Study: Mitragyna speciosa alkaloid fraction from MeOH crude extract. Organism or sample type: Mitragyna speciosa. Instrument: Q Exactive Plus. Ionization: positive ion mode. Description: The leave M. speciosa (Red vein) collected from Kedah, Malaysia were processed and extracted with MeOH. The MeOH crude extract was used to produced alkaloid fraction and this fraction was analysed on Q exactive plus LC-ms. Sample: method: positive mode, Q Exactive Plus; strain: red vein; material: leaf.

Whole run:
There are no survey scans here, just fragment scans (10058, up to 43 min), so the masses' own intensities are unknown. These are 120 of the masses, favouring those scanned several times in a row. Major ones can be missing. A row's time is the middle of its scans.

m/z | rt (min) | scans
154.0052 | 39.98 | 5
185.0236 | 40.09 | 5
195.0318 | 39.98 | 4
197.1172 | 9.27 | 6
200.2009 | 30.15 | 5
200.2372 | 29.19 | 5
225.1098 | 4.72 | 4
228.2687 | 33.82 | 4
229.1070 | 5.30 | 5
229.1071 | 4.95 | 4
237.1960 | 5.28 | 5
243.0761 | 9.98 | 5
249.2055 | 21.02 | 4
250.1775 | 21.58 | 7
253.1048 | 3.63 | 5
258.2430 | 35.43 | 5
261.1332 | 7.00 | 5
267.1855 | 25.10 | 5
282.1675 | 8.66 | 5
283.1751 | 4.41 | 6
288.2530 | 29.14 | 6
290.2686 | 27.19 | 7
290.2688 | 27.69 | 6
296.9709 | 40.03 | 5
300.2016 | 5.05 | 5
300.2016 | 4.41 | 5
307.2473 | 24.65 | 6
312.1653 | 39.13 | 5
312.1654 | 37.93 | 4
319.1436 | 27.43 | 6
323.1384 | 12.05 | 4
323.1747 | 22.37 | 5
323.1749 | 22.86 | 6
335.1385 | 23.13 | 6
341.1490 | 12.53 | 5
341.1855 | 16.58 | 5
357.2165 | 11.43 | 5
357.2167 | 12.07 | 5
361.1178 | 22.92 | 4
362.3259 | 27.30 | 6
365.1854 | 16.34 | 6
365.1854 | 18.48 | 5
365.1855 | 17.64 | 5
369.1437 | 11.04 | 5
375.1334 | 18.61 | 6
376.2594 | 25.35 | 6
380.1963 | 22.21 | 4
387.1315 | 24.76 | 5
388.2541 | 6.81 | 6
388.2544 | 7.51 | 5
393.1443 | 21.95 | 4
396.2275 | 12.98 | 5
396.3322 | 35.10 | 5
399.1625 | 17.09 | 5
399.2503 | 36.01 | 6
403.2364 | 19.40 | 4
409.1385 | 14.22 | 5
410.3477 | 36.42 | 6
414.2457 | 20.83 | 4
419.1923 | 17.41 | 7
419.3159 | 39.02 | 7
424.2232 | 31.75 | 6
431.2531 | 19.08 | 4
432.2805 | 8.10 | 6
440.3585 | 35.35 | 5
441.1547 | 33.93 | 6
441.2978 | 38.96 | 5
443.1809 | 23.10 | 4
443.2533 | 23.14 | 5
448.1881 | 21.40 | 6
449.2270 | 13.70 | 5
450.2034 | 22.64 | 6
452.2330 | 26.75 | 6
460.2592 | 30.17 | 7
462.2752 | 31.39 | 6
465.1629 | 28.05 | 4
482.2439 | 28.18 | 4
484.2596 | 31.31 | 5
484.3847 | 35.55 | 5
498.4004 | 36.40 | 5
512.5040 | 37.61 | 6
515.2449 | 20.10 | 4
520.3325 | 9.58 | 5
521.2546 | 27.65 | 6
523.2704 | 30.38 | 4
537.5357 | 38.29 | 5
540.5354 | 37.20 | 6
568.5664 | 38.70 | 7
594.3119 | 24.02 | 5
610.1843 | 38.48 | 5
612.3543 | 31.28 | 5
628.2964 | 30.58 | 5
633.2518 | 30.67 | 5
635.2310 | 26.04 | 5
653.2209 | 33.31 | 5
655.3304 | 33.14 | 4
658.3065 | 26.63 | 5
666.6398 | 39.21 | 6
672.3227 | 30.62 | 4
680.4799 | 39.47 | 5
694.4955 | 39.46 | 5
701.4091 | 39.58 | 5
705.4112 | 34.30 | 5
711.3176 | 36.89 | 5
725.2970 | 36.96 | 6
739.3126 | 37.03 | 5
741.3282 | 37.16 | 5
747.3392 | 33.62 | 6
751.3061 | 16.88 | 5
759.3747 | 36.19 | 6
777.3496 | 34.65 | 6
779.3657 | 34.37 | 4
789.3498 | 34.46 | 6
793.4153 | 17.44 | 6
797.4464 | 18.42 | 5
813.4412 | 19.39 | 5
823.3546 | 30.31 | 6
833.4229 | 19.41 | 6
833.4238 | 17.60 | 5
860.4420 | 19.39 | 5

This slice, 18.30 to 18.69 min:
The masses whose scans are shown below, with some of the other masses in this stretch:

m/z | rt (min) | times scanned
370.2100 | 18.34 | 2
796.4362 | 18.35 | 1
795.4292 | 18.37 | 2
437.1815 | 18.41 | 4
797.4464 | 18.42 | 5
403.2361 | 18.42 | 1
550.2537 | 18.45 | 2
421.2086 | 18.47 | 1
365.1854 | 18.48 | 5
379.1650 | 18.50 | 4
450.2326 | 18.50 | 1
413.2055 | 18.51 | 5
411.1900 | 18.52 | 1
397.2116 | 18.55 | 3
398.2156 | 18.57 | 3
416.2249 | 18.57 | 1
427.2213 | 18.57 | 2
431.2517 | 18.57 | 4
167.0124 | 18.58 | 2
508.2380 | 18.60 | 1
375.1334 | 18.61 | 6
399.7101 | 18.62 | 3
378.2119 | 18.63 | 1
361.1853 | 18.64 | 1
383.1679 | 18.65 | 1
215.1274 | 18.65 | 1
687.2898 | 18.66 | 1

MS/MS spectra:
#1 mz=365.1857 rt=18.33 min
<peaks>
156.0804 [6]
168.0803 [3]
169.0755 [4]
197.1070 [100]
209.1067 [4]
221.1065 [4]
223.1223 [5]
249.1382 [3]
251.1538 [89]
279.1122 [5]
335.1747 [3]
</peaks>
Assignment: Peaks explained: 251.1538 C17H19N2+, 197.1070 C13H13N2+. The ion is C22H25N2O3+.

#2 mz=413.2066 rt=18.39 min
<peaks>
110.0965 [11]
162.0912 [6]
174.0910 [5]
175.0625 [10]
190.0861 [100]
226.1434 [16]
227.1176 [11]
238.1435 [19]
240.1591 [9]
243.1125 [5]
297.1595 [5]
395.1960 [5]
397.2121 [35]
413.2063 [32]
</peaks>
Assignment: Fragment formulas: 238.1435 C13H20NO3+, 226.1434 C12H20NO3+, 190.0861 C11H12NO2+. C23H29N2O5+; most likely C23H28N2O5 as [M+H]+. No structure assigned.

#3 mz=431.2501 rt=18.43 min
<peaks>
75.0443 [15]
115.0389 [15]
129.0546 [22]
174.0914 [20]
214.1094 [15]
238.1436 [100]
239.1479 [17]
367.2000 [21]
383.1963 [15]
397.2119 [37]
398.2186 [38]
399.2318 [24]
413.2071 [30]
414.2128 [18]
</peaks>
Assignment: Low-mass fragments fit 115.0389 C5H7O3+, 75.0443 C3H7O2+.

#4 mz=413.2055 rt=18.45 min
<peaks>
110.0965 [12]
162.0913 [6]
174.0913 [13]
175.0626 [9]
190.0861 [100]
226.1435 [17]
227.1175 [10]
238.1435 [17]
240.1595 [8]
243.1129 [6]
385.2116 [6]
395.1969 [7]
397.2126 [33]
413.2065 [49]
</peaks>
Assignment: Assigned ions: 238.1435 C13H20NO3+, 190.0861 C11H12NO2+. C23H29N2O5+; most likely C23H28N2O5 as [M+H]+. No structure assigned.

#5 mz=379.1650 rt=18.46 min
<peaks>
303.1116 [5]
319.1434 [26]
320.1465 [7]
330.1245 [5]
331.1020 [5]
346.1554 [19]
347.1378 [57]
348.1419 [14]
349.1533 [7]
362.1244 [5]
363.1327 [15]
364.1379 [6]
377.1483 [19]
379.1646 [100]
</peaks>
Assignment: Assigned ions: 363.1327 C21H19N2O4+, 347.1378 C21H19N2O3+, 319.1434 C20H19N2O2+. The ion is C22H23N2O4+. Possibly formed in the source.

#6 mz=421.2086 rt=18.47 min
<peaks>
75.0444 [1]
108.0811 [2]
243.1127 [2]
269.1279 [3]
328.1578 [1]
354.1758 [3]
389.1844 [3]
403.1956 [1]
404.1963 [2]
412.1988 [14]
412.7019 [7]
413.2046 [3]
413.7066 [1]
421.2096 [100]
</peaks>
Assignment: The ion is C23H30N2NaO4+. Another ion of the same compound would help confirm this.

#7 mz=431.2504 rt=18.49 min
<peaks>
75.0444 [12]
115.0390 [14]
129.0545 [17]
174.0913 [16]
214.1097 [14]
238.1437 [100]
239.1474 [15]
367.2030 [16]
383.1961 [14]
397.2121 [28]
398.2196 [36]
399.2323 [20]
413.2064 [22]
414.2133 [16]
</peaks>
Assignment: Low-mass fragments fit 115.0390 C5H7O3+, 75.0444 C3H7O2+.

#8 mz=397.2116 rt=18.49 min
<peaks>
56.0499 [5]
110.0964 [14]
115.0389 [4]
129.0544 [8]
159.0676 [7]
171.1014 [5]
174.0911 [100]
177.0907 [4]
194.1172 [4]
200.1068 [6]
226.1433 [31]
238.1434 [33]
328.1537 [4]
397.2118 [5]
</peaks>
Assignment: Fragment formulas: 238.1434 C13H20NO3+, 226.1433 C12H20NO3+, 174.0911 C11H12NO+, 110.0964 C7H12N+. The ion is C23H29N2O4+. Possibly formed in the source.

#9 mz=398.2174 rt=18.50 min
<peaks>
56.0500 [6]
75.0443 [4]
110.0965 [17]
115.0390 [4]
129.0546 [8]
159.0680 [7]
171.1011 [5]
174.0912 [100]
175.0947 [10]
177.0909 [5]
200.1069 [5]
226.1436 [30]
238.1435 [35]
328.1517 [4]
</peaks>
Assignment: Tentative formulas, best first: C20H32NO7+, score 0.71. Under C20H32NO7+: fragment formulas: 238.1435 C13H20NO3+, 226.1436 C12H20NO3+, 174.0912 C11H12NO+, 129.0546 C6H9O3+.

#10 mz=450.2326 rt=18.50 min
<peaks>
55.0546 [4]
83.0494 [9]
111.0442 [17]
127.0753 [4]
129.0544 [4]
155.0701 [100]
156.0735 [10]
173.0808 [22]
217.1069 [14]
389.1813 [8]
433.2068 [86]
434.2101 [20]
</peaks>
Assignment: Peaks explained: 433.2068 C20H33O10+, 155.0701 C8H11O3+. [M+NH4]+ of C20H32O10, probably 1,4,7,14,17,20-hexaoxacyclohexacosane-8,13,21,26-tetrone, O=C1CCCCC(=O)OCCOCCOC(=O)CCCCC(=O)OCCOCCO1. Class: Carboxylic acids and derivatives.
Structure candidates for C20H32O10 [M+NH4]+, most likely first:
- 1,4,7,14,17,20-hexaoxacyclohexacosane-8,13,21,26-tetrone, O=C1CCCCC(=O)OCCOCCOC(=O)CCCCC(=O)OCCOCCO1, p=0.74
- other, p=0.26

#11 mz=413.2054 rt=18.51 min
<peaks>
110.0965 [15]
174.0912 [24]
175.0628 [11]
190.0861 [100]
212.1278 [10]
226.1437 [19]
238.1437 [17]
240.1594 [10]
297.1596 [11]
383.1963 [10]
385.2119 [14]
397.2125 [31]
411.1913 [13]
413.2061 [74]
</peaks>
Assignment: Fragment formulas: 385.2119 C22H29N2O4+, 238.1437 C13H20NO3+, 226.1437 C12H20NO3+, 190.0861 C11H12NO2+, 174.0912 C11H12NO+, 110.0965 C7H12N+. C23H29N2O5+; most likely C23H28N2O5 as [M+H]+. No structure assigned.

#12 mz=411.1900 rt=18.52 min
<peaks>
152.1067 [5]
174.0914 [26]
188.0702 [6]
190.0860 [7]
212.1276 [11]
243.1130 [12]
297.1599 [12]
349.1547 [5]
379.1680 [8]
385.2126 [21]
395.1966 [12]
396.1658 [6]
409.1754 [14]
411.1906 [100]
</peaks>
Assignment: Not annotated.

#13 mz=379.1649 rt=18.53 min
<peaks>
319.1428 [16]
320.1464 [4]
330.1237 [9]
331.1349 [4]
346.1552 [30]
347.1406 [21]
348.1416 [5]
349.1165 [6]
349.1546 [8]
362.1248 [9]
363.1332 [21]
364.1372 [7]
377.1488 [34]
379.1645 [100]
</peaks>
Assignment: Fragments: 363.1332 C21H19N2O4+, 347.1406 C21H19N2O3+. The ion is C22H23N2O4+. Possibly formed in the source.

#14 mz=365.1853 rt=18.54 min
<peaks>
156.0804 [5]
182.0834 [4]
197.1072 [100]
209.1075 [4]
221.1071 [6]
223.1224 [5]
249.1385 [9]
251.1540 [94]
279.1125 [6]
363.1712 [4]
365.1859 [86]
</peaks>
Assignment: Fragments: 279.1125 C17H15N2O2+, 251.1540 C17H19N2+, 249.1385 C17H17N2+, 223.1224 C15H15N2+, 221.1071 C15H13N2+, 197.1072 C13H13N2+. C22H25N2O3+; most likely C22H24N2O3 as [M+H]+. No structure assigned.

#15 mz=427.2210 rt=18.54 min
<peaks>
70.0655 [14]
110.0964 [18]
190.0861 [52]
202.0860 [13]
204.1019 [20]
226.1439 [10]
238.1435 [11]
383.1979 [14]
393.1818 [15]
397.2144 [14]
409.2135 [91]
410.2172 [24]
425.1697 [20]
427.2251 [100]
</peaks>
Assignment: Tentative formulas, best first: C24H31N2O5+, score 0.48. Low-mass fragments fit 110.0964 C7H12N+, 70.0655 C4H8N+.

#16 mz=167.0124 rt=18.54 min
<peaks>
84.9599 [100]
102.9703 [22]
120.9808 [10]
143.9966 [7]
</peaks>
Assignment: Likely inorganic or metal-containing ion.

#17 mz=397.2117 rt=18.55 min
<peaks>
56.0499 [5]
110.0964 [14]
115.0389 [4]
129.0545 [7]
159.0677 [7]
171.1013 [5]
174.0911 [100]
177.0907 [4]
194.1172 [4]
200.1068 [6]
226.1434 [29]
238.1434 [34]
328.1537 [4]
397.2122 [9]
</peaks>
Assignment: Assigned ions: 238.1434 C13H20NO3+, 226.1434 C12H20NO3+, 174.0911 C11H12NO+. The ion is C23H29N2O4+. Possibly formed in the source.

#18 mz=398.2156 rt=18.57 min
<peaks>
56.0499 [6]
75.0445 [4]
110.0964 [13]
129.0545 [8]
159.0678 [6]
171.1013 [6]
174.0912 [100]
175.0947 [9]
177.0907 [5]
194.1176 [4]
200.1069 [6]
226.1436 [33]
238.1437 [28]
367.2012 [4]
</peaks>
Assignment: C23H29N2O4+; most likely C23H28N2O4 as [M+H]+. No structure assigned. The selected precursor is its M+1 isotope peak.

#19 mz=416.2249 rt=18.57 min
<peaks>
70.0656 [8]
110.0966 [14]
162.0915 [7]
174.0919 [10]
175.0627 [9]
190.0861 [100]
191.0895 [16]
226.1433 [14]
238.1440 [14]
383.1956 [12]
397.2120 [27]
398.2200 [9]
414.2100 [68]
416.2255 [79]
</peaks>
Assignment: [M+H]+ of C23H30N2O5: 7-Hydroxymitragynine, CCC1CN2CCC3(O)C(=Nc4cccc(OC)c43)C2CC1C(=COC)C(=O)OC, or an isomer much like it. The selected precursor is its M+1 isotope peak.

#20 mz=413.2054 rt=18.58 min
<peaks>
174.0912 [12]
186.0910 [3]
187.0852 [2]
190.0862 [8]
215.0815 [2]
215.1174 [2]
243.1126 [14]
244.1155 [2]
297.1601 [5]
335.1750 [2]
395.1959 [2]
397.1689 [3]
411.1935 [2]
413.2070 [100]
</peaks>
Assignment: Peaks explained: 297.1601 C18H21N2O2+, 243.1126 C14H15N2O2+, 190.0862 C11H12NO2+, 174.0912 C11H12NO+. C23H29N2O5+; most likely C23H28N2O5 as [M+H]+. No structure assigned.

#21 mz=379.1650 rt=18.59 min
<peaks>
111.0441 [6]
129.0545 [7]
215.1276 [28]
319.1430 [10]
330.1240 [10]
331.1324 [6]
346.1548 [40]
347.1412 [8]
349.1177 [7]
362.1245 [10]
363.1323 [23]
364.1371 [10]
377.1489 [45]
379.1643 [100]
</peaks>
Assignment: Fragments: 363.1323 C21H19N2O4+, 319.1430 C20H19N2O2+. The ion is C22H23N2O4+. Possibly formed in the source.

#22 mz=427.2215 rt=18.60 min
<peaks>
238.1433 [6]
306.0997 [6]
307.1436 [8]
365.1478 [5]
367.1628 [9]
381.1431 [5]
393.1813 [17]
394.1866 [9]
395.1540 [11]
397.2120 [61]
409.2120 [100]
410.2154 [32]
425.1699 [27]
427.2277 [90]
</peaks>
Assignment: Losses from the precursor: H2O to 409.2120, CH2O to 397.2120.

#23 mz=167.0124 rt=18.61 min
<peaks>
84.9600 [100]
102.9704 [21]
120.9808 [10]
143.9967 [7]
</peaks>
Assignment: Likely inorganic or metal-containing ion.

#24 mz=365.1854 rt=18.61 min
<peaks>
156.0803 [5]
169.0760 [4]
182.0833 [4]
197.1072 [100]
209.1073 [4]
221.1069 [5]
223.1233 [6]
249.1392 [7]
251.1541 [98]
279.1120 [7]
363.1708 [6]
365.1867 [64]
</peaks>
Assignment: Assigned product ions: 279.1120 C17H15N2O2+, 251.1541 C17H19N2+, 249.1392 C17H17N2+, 223.1233 C15H15N2+, 197.1072 C13H13N2+, 156.0803 C11H10N+. C22H25N2O3+; most likely C22H24N2O3 as [M+H]+. No structure assigned.

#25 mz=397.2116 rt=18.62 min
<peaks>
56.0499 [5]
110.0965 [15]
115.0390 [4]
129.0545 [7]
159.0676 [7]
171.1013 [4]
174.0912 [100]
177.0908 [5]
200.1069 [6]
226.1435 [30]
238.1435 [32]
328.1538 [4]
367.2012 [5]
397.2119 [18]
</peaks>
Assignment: Fragments: 238.1435 C13H20NO3+, 174.0912 C11H12NO+. C23H29N2O4+; most likely C23H28N2O4 as [M+H]+. No structure assigned.
Structure candidates for C23H28N2O4 [M+H]+, most likely first:
- Paynantheine, C=CC1CN2CCc3c([nH]c4cccc(OC)c34)C2CC1C(=COC)C(=O)OC, p=0.16
- other, p=0.84

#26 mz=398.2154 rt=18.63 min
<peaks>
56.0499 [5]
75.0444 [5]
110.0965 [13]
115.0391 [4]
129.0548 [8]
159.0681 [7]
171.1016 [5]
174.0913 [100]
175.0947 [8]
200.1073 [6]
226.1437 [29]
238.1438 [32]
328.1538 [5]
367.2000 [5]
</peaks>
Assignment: C23H29N2O4+; most likely C23H28N2O4 as [M+H]+. No structure assigned. The selected precursor is its M+1 isotope peak.

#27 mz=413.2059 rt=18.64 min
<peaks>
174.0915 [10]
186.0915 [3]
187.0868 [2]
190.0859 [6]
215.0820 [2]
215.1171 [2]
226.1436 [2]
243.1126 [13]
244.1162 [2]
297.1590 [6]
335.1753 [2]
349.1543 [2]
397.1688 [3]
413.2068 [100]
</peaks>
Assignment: Peaks explained: 243.1126 C14H15N2O2+, 190.0859 C11H12NO2+, 174.0915 C11H12NO+. C23H29N2O5+; most likely C23H28N2O5 as [M+H]+. No structure assigned.

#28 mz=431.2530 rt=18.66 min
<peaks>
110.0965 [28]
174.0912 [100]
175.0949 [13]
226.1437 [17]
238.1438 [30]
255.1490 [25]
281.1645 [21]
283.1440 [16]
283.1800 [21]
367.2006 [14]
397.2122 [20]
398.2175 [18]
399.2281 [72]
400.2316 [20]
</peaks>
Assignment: Losses from the precursor: CH4O to 399.2281. Low-mass fragments fit 110.0965 C7H12N+.

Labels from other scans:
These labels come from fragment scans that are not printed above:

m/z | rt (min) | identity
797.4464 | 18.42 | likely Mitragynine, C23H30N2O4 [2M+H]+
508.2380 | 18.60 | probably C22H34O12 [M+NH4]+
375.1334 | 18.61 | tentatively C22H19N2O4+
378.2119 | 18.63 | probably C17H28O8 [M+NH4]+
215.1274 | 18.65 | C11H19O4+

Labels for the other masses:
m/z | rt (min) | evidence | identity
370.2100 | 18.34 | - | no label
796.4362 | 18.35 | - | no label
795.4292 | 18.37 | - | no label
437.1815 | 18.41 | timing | probably [M+K]+ of the molecule that gives 797.4464 (likely Mitragynine)
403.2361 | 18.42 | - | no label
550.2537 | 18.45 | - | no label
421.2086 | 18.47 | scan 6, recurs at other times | probably C23H30N2NaO4+ (perhaps background, or a peak's tail)
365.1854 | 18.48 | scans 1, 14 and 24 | probably C22H24N2O3 [M+H]+
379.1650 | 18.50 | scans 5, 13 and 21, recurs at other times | C22H23N2O4+ (perhaps background, or a peak's tail)
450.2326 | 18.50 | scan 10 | likely 1,4,7,14,17,20-hexaoxacyclohexacosane-8,13,21,26-tetrone, C20H32O10 [M+NH4]+, usually a lab contaminant
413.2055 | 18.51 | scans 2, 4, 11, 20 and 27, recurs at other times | probably C23H28N2O5 [M+H]+ (perhaps background, or a peak's tail)
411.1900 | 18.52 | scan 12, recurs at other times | no label (perhaps background, or a peak's tail)
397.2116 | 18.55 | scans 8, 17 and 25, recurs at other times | probably C23H28N2O4 [M+H]+ (perhaps background, or a peak's tail)
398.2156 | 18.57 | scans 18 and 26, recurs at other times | perhaps an isotope peak of C23H29N2O4+ (perhaps background, or a peak's tail)
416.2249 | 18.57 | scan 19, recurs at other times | perhaps an isotope peak of C23H31N2O5+ (perhaps background, or a peak's tail)
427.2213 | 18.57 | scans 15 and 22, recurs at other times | no label (perhaps background, or a peak's tail)
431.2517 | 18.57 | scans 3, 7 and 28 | no label
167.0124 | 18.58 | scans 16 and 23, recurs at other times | probably an inorganic or metal-containing ion (perhaps background, or a peak's tail)
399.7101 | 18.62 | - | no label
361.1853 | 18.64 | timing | probably [M+H]+ of the molecule that gives 378.2119 (C17H28O8)
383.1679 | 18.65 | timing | probably [M+Na]+ of the molecule that gives 378.2119 (C17H28O8)
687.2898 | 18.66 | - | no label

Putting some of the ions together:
- At 18.42 min, 2 masses probably come from one molecule, likely Mitragynine (C23H30N2O4): 797.4464 [2M+H]+ and 437.1815 [M+K]+.
- At 18.63 min, 3 masses probably come from one molecule, C17H28O8: 378.2119 [M+NH4]+, 361.1853 [M+H]+ and 383.1679 [M+Na]+.